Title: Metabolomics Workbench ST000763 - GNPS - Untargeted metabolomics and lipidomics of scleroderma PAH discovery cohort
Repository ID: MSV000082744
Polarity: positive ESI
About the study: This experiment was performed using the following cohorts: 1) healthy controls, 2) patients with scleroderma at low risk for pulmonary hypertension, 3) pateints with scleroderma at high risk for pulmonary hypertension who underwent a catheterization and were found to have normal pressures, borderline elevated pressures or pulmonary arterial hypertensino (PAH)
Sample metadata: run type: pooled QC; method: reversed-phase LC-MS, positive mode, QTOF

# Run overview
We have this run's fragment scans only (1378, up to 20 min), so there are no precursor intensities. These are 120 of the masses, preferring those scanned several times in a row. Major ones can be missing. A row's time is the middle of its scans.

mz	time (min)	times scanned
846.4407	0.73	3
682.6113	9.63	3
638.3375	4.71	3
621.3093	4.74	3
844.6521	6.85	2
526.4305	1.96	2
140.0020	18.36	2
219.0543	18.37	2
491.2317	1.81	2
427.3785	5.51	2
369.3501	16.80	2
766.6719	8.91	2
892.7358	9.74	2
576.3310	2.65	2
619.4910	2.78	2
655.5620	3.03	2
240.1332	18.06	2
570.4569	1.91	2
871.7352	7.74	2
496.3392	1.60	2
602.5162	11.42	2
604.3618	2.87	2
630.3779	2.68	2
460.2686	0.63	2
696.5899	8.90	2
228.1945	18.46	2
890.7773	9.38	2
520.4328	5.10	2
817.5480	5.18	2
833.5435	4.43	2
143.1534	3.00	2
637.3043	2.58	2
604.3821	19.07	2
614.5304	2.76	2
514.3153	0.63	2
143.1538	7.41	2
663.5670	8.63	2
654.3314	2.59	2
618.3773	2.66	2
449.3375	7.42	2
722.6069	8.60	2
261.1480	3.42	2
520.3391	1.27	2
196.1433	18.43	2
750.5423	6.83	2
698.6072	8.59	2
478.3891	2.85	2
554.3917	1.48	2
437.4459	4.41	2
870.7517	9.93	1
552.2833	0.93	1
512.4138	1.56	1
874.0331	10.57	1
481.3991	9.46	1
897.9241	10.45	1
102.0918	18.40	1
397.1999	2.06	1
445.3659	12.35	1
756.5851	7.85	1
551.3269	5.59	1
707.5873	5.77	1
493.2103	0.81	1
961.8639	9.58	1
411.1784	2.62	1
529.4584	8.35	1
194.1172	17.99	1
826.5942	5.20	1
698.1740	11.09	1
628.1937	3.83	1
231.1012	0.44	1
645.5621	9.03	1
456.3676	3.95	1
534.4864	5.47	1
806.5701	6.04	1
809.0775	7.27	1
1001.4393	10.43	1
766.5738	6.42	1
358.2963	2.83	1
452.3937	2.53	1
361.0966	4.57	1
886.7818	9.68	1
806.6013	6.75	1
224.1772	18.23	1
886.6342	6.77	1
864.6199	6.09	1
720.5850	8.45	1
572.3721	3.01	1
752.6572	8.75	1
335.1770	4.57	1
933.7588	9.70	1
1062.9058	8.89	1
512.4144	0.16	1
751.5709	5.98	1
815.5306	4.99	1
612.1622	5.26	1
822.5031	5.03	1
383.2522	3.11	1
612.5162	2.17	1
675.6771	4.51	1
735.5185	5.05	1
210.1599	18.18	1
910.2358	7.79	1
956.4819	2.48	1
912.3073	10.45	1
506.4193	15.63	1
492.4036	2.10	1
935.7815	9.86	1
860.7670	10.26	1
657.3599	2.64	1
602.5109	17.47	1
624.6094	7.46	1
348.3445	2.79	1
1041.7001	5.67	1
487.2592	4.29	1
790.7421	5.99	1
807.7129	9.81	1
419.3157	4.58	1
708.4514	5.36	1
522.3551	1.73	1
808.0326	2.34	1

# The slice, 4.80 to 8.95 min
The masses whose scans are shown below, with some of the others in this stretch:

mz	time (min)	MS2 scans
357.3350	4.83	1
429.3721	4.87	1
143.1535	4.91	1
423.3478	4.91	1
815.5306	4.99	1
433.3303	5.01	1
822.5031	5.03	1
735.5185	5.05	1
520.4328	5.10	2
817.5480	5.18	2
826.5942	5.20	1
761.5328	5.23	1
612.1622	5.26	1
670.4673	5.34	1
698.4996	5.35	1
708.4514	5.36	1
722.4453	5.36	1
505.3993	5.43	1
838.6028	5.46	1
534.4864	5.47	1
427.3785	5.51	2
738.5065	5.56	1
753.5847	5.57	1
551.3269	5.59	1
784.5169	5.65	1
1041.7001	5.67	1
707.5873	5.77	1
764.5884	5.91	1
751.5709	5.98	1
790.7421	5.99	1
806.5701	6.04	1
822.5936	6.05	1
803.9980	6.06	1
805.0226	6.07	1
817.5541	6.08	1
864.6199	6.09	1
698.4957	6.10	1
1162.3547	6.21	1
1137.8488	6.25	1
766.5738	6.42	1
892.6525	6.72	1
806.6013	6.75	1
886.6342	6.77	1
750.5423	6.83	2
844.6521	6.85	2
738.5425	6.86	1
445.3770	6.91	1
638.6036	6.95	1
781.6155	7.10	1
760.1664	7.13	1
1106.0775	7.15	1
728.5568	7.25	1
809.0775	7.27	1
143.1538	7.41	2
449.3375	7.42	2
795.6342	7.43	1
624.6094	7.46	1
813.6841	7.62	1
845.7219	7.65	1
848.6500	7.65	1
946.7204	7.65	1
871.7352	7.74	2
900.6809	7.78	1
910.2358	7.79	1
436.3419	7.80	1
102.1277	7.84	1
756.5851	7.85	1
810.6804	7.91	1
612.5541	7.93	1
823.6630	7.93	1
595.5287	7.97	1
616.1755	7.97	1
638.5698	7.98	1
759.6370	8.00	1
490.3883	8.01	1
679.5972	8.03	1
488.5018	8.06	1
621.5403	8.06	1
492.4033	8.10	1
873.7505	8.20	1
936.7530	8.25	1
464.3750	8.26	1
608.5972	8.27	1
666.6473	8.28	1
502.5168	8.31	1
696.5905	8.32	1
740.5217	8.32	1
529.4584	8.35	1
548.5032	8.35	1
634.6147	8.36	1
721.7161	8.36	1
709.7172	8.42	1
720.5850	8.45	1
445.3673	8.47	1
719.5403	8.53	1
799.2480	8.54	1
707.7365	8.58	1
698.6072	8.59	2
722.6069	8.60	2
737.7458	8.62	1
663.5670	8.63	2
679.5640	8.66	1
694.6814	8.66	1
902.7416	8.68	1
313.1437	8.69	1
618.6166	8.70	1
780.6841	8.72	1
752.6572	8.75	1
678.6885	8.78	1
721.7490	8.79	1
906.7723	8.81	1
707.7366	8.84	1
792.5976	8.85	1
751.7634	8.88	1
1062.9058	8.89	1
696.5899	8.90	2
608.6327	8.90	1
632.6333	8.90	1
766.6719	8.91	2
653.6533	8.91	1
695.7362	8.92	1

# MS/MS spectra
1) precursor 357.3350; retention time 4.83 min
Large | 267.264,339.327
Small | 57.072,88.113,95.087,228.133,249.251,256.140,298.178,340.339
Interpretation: Ion C22H45O3+, likely [M+H]+ of C22H44O3; structure open. This scan alone may not settle the call. (p = 0.89).
Assigned peaks: 339.327 C22H43O2+

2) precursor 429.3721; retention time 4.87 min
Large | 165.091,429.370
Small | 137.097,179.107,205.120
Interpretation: Ion C29H49O2+, likely [M+H]+ of C29H48O2; structure open. (p = 0.84).
Assigned peaks: 429.370 C29H49O2+ precursor; 165.091 C10H13O2+
Candidates for C29H48O2 [M+H]+, with the chance of each: Cc1c(C)c2c(c(C)c1O)CCC(C)(C=CCC(C)CCCC(C)CCCC(C)C)O2 (0.19); Cc1c(C)c2c(c(C)c1O)CCC(C)(CCCC(C)CCCC(C)CCC1CC1C)O2 (0.05); C=C(C)C(CCC(C)CCCC(C)C)CCC1(C)CCc2c(C)c(O)c(C)c(C)c2O1 (0.04); CCCCCCCCCCCCCC=CCC1(C)CCc2c(C)c(O)c(C)c(C)c2O1 (0.03); something else (0.69)

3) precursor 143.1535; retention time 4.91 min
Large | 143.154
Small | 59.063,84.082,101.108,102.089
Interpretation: Ion C8H19N2+, likely [M+H]+ of C8H18N2; structure open.

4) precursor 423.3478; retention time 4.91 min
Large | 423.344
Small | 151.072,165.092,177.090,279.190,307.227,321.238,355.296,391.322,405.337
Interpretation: Precursor loses H2O to 405.337, CH4O to 391.322. No formula scored well. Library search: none.

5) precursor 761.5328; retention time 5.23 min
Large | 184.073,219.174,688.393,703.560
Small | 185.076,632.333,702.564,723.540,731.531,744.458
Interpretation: Tentative composition C46H74NaO7+. Another ion of the same compound would help confirm this. Much of the strong signal is not assigned to this ion.

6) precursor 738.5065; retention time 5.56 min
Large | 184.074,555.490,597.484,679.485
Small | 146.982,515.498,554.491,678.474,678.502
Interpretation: Tentative composition C41H73NO8P+.

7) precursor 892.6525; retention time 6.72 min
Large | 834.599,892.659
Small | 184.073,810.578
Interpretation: Tentative composition C48H92NO13+. The selected precursor is its M+2 isotope peak. (p = 0.59)

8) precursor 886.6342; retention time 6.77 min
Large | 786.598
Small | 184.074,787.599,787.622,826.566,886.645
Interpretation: Tentative composition C52H89NO8P+. (p = 0.68). Class: Glycerophospholipids.
Assigned peaks: 184.074 C5H15NO4P+

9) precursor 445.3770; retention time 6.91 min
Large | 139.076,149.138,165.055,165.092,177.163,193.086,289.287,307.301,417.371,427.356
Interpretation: Fragments with one fitting formula: 139.076 C8H11O2+. Formula candidates: C28H49N2O2+ 0.24. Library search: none.

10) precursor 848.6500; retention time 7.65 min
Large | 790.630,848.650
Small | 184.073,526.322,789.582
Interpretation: Tentative composition C50H91NO7P+. This scan alone may not settle the call.

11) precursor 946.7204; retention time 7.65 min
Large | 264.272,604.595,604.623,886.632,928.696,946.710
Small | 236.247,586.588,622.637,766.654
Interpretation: Composition C52H100NO13+; not identified further. This scan alone may not settle the call.

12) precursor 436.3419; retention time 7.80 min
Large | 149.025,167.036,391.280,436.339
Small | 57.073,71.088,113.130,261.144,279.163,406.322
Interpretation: Tentative composition C26H46NO4+. This scan alone may not settle the call.

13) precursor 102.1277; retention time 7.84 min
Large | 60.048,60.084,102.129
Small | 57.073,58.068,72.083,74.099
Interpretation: Tentative composition C6H16N+.

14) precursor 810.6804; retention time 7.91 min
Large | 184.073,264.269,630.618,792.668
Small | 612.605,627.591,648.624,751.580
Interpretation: Tentatively the lipid HexCer 42:2;O2 (C48H91NO8, [M+H]+). (p = 0.55).
Assigned peaks: 792.668 C48H90NO7+; 630.618 C42H80NO2+; 264.269 C18H34N+

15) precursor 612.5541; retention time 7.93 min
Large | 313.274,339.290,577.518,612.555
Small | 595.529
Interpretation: Fragments are those of a diacylglycerol. Mass fits DG 16:0_18:1, C37H70O5, as [M+NH4]+.
Assigned peaks: 612.555 C37H74NO5+ precursor; 595.529 C37H71O5+; 577.518 C37H69O4+; 339.290 C21H39O3+; 313.274 C19H37O3+

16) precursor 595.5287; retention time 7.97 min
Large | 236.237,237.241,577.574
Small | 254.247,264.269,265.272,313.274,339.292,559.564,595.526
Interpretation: Elutes with scan 15, and the two masses fit one molecule, C37H70O5, as [M+NH4]+ there and [M+H]+ here. The ion is then C37H71O5+.

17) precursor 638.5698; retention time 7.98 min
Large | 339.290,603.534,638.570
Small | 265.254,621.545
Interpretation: diacylglycerol; DG 18:1_18:1; C39H72O5; [M+NH4]+.
Assigned peaks: 638.570 C39H76NO5+ precursor; 621.545 C39H73O5+; 603.534 C39H71O4+; 339.290 C21H39O3+

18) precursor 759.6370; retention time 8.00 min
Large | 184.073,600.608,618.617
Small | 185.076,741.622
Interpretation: Tentative composition C43H88N2O6P+. (p = 0.86).
Assigned peaks: 741.622 C43H86N2O5P+; 618.617 C41H80NO2+; 600.608 C41H78NO+; 184.073 C5H15NO4P+

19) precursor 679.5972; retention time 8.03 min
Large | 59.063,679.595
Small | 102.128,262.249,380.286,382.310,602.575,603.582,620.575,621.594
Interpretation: Tentative composition C41H79N2O5+. Another ion of the same compound would help confirm this.

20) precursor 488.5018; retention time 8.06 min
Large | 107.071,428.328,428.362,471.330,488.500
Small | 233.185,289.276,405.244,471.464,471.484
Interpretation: Fragments with one fitting formula: 107.071 C4H11O3+. No formula scored well. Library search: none.

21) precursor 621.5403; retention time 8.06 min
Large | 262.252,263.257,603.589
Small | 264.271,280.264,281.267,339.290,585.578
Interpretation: Comes out with scan 17, and together they fit one molecule, C39H72O5, as [M+NH4]+ there and [M+H]+ here. So this ion is probably C39H73O5+.

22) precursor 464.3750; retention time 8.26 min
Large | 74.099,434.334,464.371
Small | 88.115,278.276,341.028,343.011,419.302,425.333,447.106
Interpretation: Tentative composition C28H50NO4+. This scan alone may not settle the call.

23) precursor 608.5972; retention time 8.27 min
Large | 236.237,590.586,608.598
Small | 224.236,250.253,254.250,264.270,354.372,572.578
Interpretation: Tentatively the lipid Cer 39:1;O2 (C39H77NO3, [M+H]+). (p = 0.62).
Assigned peaks: 608.598 C39H78NO3+ precursor; 590.586 C39H76NO2+; 572.578 C39H74NO+; 250.253 C17H32N+; 236.237 C16H30N+

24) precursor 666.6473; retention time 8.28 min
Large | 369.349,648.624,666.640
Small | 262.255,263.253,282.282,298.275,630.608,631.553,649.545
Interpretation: Reads as inorganic or metal-containing ion. This scan alone may not settle the call. (p = 0.78)

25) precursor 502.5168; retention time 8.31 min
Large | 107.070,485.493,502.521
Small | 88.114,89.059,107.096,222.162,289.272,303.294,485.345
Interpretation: Tentative composition C31H68NO3+. (p = 0.54).
Assigned peaks: 502.521 C31H68NO3+ precursor; 485.493 C31H65O3+; 289.272 C17H37O3+; 107.070 C4H11O3+
Candidates for C31H64O3 [M+NH4]+, with the chance of each: CCCCCCCCCCCCCCOCCOCCOCCCCCCCCCCCCC (in silico) (0.11); something else (0.89)

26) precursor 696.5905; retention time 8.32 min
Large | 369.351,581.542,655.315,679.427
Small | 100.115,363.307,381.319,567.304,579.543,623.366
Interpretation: Tentative composition C45H78NO4+. This scan alone may not settle the call.

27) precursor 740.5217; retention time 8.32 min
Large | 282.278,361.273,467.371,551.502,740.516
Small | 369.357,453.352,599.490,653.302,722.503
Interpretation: [M+H]+ of C41H74NO8P; a weak lead is CCC=CCC=CCC=CCC=CCCCCCCC(=O)OCC(O)COP(=O)(O)OCCNC(=O)CCCCCCCCCCCCCCC or something close to it. (p = 0.51). Class: Glycerophospholipids.
Assigned peaks: 740.516 C41H75NO8P+ precursor; 551.502 C35H67O4+; 467.371 C28H51O5+; 361.273 C23H37O3+; 282.278 C18H36NO+

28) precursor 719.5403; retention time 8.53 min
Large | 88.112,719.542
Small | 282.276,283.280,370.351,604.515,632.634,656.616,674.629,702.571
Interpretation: Fragments with one fitting formula: 88.112 C5H14N+. No formula scored well. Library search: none.

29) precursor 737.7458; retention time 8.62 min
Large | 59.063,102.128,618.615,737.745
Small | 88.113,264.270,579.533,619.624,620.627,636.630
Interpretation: Fragments with one fitting formula: 102.128 C6H16N+, 88.113 C5H14N+. No formula scored well. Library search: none.

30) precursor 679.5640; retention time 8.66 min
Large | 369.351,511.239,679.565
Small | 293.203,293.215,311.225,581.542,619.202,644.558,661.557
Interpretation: Tentative composition C45H75O4+. (p = 0.68). Class: Steroids and steroid derivatives. This scan alone may not settle the call.
Assigned peaks: 679.565 C45H75O4+ precursor; 661.557 C45H73O3+; 369.351 C27H45+

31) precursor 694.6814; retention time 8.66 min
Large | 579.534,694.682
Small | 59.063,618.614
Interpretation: Reads as inorganic or metal-containing ion. (p = 0.80)

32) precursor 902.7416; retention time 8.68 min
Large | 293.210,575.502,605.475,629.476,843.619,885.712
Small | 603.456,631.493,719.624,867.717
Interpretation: Tentative composition C55H100NO8+.
Assigned peaks: 631.493 C39H67O6+; 629.476 C39H65O6+; 605.475 C37H65O6+; 575.502 C37H67O4+; 293.210 C18H29O3+

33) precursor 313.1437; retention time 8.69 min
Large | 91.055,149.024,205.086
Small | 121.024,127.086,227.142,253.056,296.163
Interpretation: [M+H]+ of C19H20O4; probably Benzyl butyl phthalate, CCCCOC(=O)c1ccccc1C(=O)OCc1ccccc1 or a near isomer. This scan alone may not settle the call. (p = 0.77).
Assigned peaks: 227.142 C16H19O+; 205.086 C12H13O3+; 149.024 C8H5O3+

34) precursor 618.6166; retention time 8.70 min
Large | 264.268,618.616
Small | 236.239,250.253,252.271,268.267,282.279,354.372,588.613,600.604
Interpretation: Composition C41H80NO2+; not identified further. (p = 0.98). Class: Sphingolipids. This scan alone may not settle the call.
Assigned peaks: 618.616 C41H80NO2+ precursor; 354.372 C23H48NO+; 282.279 C18H36NO+; 264.268 C18H34N+; 250.253 C17H32N+

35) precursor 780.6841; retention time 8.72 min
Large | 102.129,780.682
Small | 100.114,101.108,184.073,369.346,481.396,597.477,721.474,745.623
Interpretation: Fragments with one fitting formula: 102.129 C6H16N+, 101.108 C5H13N2+. No formula scored well. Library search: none.

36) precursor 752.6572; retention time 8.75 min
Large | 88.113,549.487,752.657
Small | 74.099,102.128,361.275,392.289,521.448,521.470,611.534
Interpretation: Fragments with one fitting formula: 102.128 C6H16N+, 88.113 C5H14N+. No formula scored well. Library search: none.

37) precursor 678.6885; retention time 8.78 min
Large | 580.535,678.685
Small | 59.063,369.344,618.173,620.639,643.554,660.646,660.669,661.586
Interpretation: Reads as inorganic or metal-containing ion. This scan alone may not settle the call. (p = 0.72)

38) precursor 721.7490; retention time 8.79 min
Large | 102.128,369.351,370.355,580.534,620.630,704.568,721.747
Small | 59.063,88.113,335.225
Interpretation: Fragments with one fitting formula: 102.128 C6H16N+, 88.113 C5H14N+. Formula candidates: C47H97N2O2+ 0.20. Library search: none.

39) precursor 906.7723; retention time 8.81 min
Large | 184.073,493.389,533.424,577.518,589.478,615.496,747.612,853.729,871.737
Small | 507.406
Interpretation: Precursor loses H2O + NH3 to 871.737. No formula scored well. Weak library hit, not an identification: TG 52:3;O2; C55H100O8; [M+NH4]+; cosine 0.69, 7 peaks.

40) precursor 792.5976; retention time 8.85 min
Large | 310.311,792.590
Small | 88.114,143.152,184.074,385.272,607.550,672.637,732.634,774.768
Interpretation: No formula scored well. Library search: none.

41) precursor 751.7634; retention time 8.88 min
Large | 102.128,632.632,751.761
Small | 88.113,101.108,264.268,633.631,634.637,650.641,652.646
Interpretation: Fragments with one fitting formula: 102.128 C6H16N+, 101.108 C5H13N2+. Formula candidates: C48H99N2O3+ 0.31. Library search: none.

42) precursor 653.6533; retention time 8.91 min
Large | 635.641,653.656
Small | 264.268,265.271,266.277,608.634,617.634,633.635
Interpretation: Precursor loses H2O to 635.641. Formula candidates: C41H85N2O3+ 0.96. Top candidate: [M+H]+ of C41H84N2O3. Assuming C41H85N2O3+: peaks explained: 635.641 C41H83N2O2+, 617.634 C41H81N2O+, 264.268 C18H34N+. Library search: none.

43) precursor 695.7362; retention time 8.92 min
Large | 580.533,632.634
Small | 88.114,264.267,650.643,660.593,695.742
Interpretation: Reads as inorganic or metal-containing ion. (p = 0.80)

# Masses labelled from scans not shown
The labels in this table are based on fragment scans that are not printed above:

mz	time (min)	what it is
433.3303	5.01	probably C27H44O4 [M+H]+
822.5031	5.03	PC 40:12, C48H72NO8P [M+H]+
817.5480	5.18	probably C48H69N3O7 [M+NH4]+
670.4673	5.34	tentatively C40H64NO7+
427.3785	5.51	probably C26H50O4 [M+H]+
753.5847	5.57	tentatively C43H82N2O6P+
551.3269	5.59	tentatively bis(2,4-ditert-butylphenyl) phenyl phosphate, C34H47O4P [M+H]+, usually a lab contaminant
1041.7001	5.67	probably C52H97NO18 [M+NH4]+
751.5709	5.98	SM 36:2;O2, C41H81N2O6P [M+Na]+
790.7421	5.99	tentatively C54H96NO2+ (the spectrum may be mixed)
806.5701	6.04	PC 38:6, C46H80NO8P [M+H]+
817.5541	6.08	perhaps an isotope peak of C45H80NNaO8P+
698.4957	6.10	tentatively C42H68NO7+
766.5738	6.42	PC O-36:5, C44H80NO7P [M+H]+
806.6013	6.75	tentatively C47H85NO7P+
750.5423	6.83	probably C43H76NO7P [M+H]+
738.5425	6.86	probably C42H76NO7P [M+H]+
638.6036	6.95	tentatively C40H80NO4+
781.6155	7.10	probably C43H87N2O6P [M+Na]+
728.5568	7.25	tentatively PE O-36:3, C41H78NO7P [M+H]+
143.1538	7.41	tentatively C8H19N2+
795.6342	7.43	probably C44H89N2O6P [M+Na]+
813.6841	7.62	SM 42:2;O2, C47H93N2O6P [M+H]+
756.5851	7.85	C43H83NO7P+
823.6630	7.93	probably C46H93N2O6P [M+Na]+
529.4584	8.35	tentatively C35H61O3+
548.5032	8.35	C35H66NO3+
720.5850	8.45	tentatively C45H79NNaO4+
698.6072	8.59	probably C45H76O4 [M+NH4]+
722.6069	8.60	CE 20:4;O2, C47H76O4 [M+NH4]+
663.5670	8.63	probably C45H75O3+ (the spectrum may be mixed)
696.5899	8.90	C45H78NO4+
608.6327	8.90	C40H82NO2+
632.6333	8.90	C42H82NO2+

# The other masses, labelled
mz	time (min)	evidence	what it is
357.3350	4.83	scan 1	probably C22H44O3 [M+H]+
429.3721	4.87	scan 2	probably C29H48O2 [M+H]+
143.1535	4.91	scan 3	probably C8H18N2 [M+H]+
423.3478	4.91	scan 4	no label
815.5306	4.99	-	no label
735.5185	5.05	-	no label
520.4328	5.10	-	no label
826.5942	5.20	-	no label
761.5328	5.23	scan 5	tentatively C46H74NaO7+ (the spectrum may be mixed)
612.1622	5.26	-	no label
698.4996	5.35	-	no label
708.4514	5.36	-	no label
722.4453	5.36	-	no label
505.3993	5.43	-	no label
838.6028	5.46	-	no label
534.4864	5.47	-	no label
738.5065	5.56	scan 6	tentatively C41H73NO8P+
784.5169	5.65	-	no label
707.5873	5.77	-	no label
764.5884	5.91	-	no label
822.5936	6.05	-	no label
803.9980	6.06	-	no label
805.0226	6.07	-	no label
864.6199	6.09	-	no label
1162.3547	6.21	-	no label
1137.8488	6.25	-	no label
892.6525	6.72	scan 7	perhaps an isotope peak of C48H92NO13+
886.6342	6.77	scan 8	tentatively C52H89NO8P+
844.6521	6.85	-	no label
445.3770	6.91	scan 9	no label
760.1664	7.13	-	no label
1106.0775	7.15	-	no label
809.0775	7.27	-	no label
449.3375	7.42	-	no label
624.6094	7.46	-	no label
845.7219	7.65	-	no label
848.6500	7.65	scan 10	tentatively C50H91NO7P+
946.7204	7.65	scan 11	probably C52H100NO13+
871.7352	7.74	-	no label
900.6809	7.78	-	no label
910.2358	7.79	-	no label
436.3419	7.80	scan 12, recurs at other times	tentatively C26H46NO4+ (perhaps background, or a peak's tail)
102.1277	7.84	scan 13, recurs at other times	tentatively C6H16N+ (perhaps background, or a peak's tail)
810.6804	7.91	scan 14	tentatively HexCer 42:2;O2, C48H91NO8 [M+H]+
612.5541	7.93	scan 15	DG 16:0_18:1, C37H70O5 [M+NH4]+
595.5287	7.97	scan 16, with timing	probably [M+H]+ of the molecule that gives 612.5541 (DG 16:0_18:1)
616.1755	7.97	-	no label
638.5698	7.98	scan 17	DG 18:1_18:1, C39H72O5 [M+NH4]+
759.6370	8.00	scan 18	tentatively C43H88N2O6P+
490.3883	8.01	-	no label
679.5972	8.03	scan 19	tentatively C41H79N2O5+
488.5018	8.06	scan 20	no label
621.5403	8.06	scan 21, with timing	probably [M+H]+ of the molecule that gives 638.5698 (DG 18:1_18:1)
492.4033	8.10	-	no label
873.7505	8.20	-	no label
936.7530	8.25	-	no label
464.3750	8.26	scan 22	tentatively C28H50NO4+
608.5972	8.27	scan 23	tentatively Cer 39:1;O2, C39H77NO3 [M+H]+
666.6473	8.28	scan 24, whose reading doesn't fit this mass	no label
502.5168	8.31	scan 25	tentatively C31H68NO3+
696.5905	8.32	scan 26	tentatively C45H78NO4+
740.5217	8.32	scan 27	tentatively CCC=CCC=CCC=CCC=CCCCCCCC(=O)OCC(O)COP(=O)(O)OCCNC(=O)CCCCCCCCCCCCCCC or an isomer, C41H74NO8P [M+H]+
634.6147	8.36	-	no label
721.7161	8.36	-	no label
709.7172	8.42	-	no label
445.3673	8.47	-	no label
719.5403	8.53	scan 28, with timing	probably [M+K]+ of the molecule that gives 698.6072 (C45H76O4)
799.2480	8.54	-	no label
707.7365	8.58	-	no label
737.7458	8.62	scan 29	no label
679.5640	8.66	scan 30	tentatively C45H75O4+
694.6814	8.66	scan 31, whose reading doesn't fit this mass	no label
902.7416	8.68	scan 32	tentatively C55H100NO8+
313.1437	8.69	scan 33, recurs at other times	likely Benzyl butyl phthalate or an isomer, C19H20O4 [M+H]+, usually a lab contaminant (perhaps background, or a peak's tail)
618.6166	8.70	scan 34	probably C41H80NO2+
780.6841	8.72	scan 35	no label
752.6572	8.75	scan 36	no label
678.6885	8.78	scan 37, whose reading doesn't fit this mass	no label
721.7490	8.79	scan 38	no label
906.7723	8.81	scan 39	no label
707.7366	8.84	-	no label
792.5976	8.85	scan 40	no label
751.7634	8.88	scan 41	no label
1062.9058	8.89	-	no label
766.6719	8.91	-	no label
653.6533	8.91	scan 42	no label
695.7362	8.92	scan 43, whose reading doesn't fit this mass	no label

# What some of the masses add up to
- At 7.93 min, 2 masses probably come from one molecule, DG 16:0_18:1 (C37H70O5): 612.5541 [M+NH4]+ and 595.5287 [M+H]+.
- At 7.98 min, 2 masses probably come from one molecule, DG 18:1_18:1 (C39H72O5): 638.5698 [M+NH4]+ and 621.5403 [M+H]+.
- At 8.59 min, 2 masses probably come from one molecule, C45H76O4: 698.6072 [M+NH4]+ and 719.5403 [M+K]+.